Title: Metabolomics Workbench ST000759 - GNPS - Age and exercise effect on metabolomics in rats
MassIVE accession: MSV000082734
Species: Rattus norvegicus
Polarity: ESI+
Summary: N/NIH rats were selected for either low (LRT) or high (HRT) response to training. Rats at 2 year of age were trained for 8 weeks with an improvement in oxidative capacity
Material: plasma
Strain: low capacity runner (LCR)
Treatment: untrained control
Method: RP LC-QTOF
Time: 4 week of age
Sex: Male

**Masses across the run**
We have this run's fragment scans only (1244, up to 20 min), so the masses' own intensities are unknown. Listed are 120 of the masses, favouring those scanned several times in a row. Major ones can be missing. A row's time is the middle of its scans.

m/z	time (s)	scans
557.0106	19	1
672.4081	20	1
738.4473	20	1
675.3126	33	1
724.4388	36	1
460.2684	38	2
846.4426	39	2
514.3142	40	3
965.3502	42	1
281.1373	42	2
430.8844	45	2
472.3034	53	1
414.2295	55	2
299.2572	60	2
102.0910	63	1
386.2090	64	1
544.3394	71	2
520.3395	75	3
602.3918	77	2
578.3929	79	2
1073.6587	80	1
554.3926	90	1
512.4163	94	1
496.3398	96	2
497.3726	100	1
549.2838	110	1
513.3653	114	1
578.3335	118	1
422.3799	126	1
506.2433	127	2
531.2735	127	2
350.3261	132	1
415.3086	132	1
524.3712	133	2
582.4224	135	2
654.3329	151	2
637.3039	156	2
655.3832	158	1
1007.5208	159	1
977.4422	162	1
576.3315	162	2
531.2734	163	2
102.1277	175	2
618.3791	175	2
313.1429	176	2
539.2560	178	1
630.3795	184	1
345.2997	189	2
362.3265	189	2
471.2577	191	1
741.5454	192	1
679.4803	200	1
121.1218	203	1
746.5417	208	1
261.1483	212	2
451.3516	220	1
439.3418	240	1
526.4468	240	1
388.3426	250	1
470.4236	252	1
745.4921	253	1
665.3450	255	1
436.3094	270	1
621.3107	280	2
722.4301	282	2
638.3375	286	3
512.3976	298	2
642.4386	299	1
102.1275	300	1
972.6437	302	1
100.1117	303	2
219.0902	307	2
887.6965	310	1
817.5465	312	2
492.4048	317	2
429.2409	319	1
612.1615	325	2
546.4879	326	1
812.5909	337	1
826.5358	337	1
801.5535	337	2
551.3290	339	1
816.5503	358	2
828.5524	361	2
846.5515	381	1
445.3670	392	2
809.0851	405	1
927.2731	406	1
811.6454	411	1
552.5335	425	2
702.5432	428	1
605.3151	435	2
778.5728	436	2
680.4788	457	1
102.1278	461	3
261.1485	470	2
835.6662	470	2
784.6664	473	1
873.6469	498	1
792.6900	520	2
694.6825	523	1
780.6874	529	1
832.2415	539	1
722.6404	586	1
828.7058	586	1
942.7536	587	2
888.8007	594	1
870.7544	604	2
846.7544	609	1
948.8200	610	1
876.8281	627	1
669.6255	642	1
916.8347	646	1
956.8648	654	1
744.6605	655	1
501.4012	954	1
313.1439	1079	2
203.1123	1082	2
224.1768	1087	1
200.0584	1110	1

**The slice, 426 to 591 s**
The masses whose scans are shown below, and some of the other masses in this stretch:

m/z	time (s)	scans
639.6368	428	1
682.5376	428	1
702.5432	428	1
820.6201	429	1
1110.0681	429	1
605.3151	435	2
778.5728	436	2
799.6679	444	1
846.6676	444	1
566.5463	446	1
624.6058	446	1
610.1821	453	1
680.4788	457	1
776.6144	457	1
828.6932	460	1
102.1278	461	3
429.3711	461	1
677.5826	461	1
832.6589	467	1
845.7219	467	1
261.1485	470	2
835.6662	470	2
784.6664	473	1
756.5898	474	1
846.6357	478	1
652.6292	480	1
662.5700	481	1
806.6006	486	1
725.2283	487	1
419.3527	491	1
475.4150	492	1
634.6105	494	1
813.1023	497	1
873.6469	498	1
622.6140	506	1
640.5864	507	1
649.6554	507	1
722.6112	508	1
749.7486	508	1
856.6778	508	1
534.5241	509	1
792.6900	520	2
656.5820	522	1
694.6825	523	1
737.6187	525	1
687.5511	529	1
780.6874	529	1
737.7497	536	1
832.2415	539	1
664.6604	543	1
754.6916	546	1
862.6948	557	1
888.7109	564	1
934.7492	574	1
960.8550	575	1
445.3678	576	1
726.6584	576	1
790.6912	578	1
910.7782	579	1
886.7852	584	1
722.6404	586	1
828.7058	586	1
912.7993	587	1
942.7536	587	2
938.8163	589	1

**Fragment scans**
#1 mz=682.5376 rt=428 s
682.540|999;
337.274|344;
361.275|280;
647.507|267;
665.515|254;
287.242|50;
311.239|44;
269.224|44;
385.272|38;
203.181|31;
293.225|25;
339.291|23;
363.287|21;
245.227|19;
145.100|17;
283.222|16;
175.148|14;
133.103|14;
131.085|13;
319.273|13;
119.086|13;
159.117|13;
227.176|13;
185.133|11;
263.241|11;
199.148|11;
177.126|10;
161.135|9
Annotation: diacylglycerol; DG 40:8; C43H68O5; [M+NH4]+.
Peak assignments:
- 682.540 precursor
- 665.515 C43H69O5+ loss of NH3
- 647.507 C43H67O4+ loss of H2O + NH3
- 361.275 C23H37O3+
- 339.291 C21H39O3+
- 337.274 C21H37O3+
- 311.239 C22H31O+
- 293.225 C22H29+
- 245.227 C18H29+
- 203.181 C15H23+
- 175.148 C13H19+

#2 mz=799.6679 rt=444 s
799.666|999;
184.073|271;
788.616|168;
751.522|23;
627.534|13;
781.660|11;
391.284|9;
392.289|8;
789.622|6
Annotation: Lipid: SM 41:2;O2 (C46H91N2O6P, [M+H]+).
Peak assignments:
- 799.666 precursor
- 781.660 C46H90N2O5P+ loss of H2O
- 184.073 C5H15NO4P+

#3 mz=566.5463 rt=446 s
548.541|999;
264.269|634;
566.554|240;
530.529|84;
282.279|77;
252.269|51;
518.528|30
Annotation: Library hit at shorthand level: Cer 18:1;O2/18:0 | C36H71NO3 | [M+H]+. Class: ceramide.
Peak assignments:
- 566.554 precursor
- 548.541 C36H70NO2+ loss of H2O
- 530.529 C36H68NO+ loss of 2 H2O
- 518.528 C35H68NO+ loss of CH4O2
- 282.279 C18H36NO+
- 264.269 C18H34N+
- 252.269 C17H34N+

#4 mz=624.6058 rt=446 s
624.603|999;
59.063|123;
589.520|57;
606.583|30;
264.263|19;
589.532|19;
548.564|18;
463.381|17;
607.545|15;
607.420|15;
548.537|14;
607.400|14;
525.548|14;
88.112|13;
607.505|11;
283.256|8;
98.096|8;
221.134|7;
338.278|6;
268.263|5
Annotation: Fragments with one fitting formula: 98.096 C6H12N+, 88.112 C5H14N+. Formula: undetermined. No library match.

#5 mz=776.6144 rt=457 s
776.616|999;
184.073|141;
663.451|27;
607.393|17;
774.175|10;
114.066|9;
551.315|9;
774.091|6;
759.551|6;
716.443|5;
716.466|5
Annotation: PC 35:0, C43H86NO8P, [M+H]+; phosphatidylcholine by its class-specific fragments.
Peak assignments:
- 776.616 precursor
- 184.073 C5H15NO4P+

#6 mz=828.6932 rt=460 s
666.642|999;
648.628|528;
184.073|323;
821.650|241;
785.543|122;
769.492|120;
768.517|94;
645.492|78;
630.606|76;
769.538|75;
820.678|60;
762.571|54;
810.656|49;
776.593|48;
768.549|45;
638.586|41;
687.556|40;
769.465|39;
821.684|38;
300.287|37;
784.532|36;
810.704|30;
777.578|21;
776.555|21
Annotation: Precursor loses C6H10O5 to 666.642, C6H12O6 to 648.628. Formula: undetermined. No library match.

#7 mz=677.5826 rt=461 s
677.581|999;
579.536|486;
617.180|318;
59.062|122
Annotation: Ion formula C41H77N2O5+; adduct and structure open. This ion alone may not settle the call.
Peak assignments:
- 677.581 precursor
- 579.536 C37H71O4+ loss of C4H6N2O
- 59.062 C2H7N2+

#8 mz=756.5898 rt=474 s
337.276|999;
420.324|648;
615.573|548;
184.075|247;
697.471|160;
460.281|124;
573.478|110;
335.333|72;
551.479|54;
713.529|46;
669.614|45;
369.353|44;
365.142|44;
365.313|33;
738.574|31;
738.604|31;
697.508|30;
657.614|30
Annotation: Ion formula C43H83NO7P+; adduct and structure open. Likely class: Glycerophospholipids.
Peak assignments:
- 615.573 C41H75O3+
- 573.478 C36H63NO4+•
- 551.479 C31H68O5P+
- 460.281 C23H43NO6P+
- 420.324 C22H47NO4P+
- 369.353 C27H45+
- 337.276 C21H37O3+
- 335.333 C23H43O+
- 184.075 C5H15NO4P+

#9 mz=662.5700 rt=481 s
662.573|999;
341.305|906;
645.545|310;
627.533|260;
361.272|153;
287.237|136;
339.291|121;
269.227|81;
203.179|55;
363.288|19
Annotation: Lipid: DG 18:0_20:4 (C41H72O5, [M+NH4]+).
Peak assignments:
- 662.573 precursor
- 645.545 C41H73O5+ loss of NH3
- 627.533 C41H71O4+ loss of H2O + NH3
- 361.272 C23H37O3+
- 341.305 C21H41O3+
- 339.291 C21H39O3+
- 287.237 C20H31O+
- 269.227 C20H29+
- 203.179 C15H23+

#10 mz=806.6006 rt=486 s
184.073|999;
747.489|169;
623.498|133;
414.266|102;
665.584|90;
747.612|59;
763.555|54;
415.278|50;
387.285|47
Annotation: Formula only (level 4): ion C47H85NO7P+; adduct uncertain.
Peak assignments:
- 623.498 C34H72O7P+
- 414.266 C25H36NO4+
- 184.073 C5H15NO4P+

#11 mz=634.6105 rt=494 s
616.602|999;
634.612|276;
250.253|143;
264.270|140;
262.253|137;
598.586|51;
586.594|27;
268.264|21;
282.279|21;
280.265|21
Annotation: Ion formula C41H80NO3+; adduct and structure open.
Peak assignments:
- 634.612 precursor
- 616.602 C41H78NO2+ loss of H2O
- 264.270 C18H34N+
- 262.253 C18H32N+
- 250.253 C17H32N+

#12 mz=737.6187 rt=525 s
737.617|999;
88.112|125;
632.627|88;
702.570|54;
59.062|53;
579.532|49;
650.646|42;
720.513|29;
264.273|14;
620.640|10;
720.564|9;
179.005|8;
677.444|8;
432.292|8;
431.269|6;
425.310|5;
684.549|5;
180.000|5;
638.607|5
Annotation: Best ion formula, uncertain: C47H81N2O4+. This ion alone may not settle the call.

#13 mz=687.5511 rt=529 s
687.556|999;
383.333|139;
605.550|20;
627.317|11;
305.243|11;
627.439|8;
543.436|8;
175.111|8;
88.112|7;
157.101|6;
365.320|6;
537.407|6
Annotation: Ion formula C41H76NaO6+; adduct and structure open. This ion alone may not settle the call.

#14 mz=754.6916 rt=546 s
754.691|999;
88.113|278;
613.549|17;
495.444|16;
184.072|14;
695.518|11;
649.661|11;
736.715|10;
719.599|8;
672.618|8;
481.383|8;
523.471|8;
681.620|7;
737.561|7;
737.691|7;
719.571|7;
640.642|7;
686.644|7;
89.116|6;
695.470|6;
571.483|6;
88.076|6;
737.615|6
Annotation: Ion formula C46H92NO6+; adduct and structure open.
Peak assignments:
- 754.691 precursor
- 495.444 C31H59O4+

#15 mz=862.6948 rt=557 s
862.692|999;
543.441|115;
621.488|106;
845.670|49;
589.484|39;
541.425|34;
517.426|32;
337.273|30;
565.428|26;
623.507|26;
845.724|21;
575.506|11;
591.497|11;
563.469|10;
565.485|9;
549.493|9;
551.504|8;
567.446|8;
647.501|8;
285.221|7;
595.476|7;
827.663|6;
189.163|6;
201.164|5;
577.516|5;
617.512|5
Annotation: Lipid: TG 52:9 (C55H88O6, [M+NH4]+).
Peak assignments:
- 862.692 precursor
- 845.670 C55H89O6+ loss of NH3
- 647.501 C43H67O4+
- 623.507 C41H67O4+
- 621.488 C41H65O4+
- 617.512 C39H69O5+
- 595.476 C39H63O4+
- 591.497 C37H67O5+
- 589.484 C37H65O5+
- 575.506 C37H67O4+
- 565.485 C35H65O5+
- 565.428 C37H57O4+
- 563.469 C35H63O5+
- 551.504 C35H67O4+
- 543.441 C35H59O4+
- 541.425 C35H57O4+
- 517.426 C33H57O4+
- 337.273 C21H37O3+
- 285.221 C20H29O+
- 201.164 C15H21+

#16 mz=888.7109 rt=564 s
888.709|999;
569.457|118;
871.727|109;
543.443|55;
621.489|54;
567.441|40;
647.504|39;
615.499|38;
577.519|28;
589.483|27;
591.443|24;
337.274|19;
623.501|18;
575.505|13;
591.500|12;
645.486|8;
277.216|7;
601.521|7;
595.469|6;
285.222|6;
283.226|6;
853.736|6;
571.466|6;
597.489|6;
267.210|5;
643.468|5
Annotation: Lipid: TG 54:10 (C57H90O6, [M+NH4]+).
Peak assignments:
- 888.709 precursor
- 647.504 C43H67O4+
- 645.486 C43H65O4+
- 623.501 C41H67O4+
- 621.489 C41H65O4+
- 615.499 C39H67O5+
- 601.521 C39H69O4+
- 597.489 C39H65O4+
- 595.469 C39H63O4+
- 591.500 C37H67O5+
- 591.443 C39H59O4+
- 589.483 C37H65O5+
- 577.519 C37H69O4+
- 575.505 C37H67O4+
- 569.457 C37H61O4+
- 567.441 C37H59O4+
- 543.443 C35H59O4+
- 337.274 C21H37O3+
- 285.222 C20H29O+
- 283.226 C17H31O3+
- 277.216 C18H29O2+
- 267.210 C20H27+

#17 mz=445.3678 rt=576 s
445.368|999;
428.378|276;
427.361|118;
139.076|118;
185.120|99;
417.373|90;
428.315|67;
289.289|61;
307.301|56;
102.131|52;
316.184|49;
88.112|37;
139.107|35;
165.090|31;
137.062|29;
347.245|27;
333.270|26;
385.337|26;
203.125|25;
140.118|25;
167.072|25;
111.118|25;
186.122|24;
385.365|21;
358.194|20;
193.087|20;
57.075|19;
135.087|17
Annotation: Best ion formula, uncertain: C29H49O3+. This scan alone may not settle the call.

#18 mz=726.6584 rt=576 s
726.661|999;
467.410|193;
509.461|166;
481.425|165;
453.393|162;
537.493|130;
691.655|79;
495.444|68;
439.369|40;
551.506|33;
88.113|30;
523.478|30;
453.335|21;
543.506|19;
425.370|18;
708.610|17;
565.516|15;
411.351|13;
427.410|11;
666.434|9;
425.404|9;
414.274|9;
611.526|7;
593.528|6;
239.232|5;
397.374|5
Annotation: Ion formula C44H88NO6+; adduct and structure open. Likely class: Glycerolipids.
Peak assignments:
- 726.661 precursor
- 551.506 C35H67O4+
- 509.461 C32H61O4+
- 495.444 C31H59O4+
- 481.425 C30H57O4+
- 467.410 C29H55O4+
- 453.393 C28H53O4+

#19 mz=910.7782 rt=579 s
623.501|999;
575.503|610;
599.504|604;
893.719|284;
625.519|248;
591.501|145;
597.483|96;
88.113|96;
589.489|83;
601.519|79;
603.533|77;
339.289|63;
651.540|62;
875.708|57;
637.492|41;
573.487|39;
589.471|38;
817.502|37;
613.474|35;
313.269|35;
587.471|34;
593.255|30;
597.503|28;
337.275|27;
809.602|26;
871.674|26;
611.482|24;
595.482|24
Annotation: Ion C58H104NO6+, likely [M+NH4]+ of C58H100O6; structure open. This scan alone may not settle the call.
Peak assignments:
- 651.540 C43H71O4+
- 625.519 C41H69O4+
- 623.501 C41H67O4+
- 603.533 C39H71O4+
- 601.519 C39H69O4+
- 599.504 C39H67O4+
- 591.501 C37H67O5+
- 575.503 C37H67O4+
- 339.289 C21H39O3+

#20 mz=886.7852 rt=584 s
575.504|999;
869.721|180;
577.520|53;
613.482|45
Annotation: Ion C56H104NO6+, likely [M+NH4]+ of C56H100O6; structure open. Likely class: Glycerolipids.
Peak assignments:
- 577.520 C37H69O4+
- 575.504 C37H67O4+

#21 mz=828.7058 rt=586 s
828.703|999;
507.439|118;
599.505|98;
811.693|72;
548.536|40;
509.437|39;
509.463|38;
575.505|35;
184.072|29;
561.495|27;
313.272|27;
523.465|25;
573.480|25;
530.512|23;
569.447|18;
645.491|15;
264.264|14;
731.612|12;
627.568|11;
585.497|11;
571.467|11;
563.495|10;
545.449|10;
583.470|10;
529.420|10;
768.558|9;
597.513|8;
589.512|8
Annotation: Ion formula C52H94NO6+; adduct and structure open. Likely class: Glycerolipids.
Peak assignments:
- 828.703 precursor
- 731.612 C45H81NO6+•
- 627.568 C42H75O3+
- 599.505 C39H67O4+
- 583.470 C38H63O4+
- 575.505 C37H67O4+
- 569.447 C36H59NO4+•
- 509.463 C35H59NO+•
- 509.437 C35H57O2+
- 507.439 C32H59O4+

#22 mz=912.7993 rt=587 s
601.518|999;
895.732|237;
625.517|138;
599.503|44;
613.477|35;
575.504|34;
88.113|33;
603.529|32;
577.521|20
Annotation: Ion C58H106NO6+, likely [M+NH4]+ of C58H102O6; structure open. Likely class: Glycerolipids.
Peak assignments:
- 625.517 C41H69O4+
- 601.518 C39H69O4+
- 599.503 C39H67O4+

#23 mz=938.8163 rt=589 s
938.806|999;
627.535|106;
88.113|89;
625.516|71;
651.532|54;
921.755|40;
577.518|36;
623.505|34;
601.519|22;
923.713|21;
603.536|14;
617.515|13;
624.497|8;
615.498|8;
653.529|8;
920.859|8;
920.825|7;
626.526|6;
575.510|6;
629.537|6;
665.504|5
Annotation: Ion formula C60H108NO6+; adduct and structure open. Likely class: Glycerolipids.
Peak assignments:
- 651.532 C43H71O4+
- 627.535 C41H71O4+
- 624.497 C40H66NO4+
- 623.505 C41H67O4+
- 617.515 C39H69O5+
- 615.498 C39H67O5+
- 603.536 C39H71O4+
- 601.519 C39H69O4+
- 577.518 C37H69O4+

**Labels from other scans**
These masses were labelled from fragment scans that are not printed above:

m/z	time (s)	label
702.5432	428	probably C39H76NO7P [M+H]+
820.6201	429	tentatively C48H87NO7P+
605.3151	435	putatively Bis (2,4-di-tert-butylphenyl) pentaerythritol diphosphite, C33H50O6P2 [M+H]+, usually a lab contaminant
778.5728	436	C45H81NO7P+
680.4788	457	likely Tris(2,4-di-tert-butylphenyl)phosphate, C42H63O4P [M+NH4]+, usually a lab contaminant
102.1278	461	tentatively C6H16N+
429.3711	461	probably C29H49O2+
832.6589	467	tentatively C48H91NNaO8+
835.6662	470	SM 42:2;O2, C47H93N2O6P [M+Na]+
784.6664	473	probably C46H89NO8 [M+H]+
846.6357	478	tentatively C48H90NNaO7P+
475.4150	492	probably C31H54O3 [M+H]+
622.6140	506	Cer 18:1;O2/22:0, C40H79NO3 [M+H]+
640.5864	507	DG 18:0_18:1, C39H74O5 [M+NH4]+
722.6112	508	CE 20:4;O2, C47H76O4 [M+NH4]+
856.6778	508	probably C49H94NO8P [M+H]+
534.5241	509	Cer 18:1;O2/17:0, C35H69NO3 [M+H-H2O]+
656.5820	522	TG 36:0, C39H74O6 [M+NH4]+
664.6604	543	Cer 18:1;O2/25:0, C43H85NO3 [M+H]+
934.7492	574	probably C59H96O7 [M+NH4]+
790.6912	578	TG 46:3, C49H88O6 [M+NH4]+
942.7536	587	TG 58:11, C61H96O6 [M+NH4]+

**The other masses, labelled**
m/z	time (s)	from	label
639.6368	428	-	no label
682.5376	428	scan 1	DG 40:8, C43H68O5 [M+NH4]+
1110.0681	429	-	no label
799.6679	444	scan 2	SM 41:2;O2, C46H91N2O6P [M+H]+
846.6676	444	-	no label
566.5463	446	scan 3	putatively Cer 18:1;O2/18:0, C36H71NO3 [M+H]+
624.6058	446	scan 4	no label
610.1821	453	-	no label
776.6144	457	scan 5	PC 35:0, C43H86NO8P [M+H]+
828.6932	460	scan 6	no label
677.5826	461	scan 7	probably C41H77N2O5+
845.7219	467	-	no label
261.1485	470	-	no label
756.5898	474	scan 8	C43H83NO7P+
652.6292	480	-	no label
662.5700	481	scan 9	DG 18:0_20:4, C41H72O5 [M+NH4]+
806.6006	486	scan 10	C47H85NO7P+
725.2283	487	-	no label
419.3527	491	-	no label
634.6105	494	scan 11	C41H80NO3+
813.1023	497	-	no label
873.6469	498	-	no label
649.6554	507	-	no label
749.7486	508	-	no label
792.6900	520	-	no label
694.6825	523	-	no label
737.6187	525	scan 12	tentatively C47H81N2O4+
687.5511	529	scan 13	probably C41H76NaO6+
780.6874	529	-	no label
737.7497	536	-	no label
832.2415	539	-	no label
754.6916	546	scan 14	C46H92NO6+
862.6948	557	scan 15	TG 52:9, C55H88O6 [M+NH4]+
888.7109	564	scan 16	TG 54:10, C57H90O6 [M+NH4]+
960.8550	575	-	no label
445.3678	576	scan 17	tentatively C29H49O3+
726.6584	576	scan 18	C44H88NO6+
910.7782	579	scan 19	probably C58H100O6 [M+NH4]+
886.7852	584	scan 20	probably C56H100O6 [M+NH4]+
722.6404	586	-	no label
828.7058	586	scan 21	C52H94NO6+
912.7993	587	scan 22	probably C58H102O6 [M+NH4]+
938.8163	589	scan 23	C60H108NO6+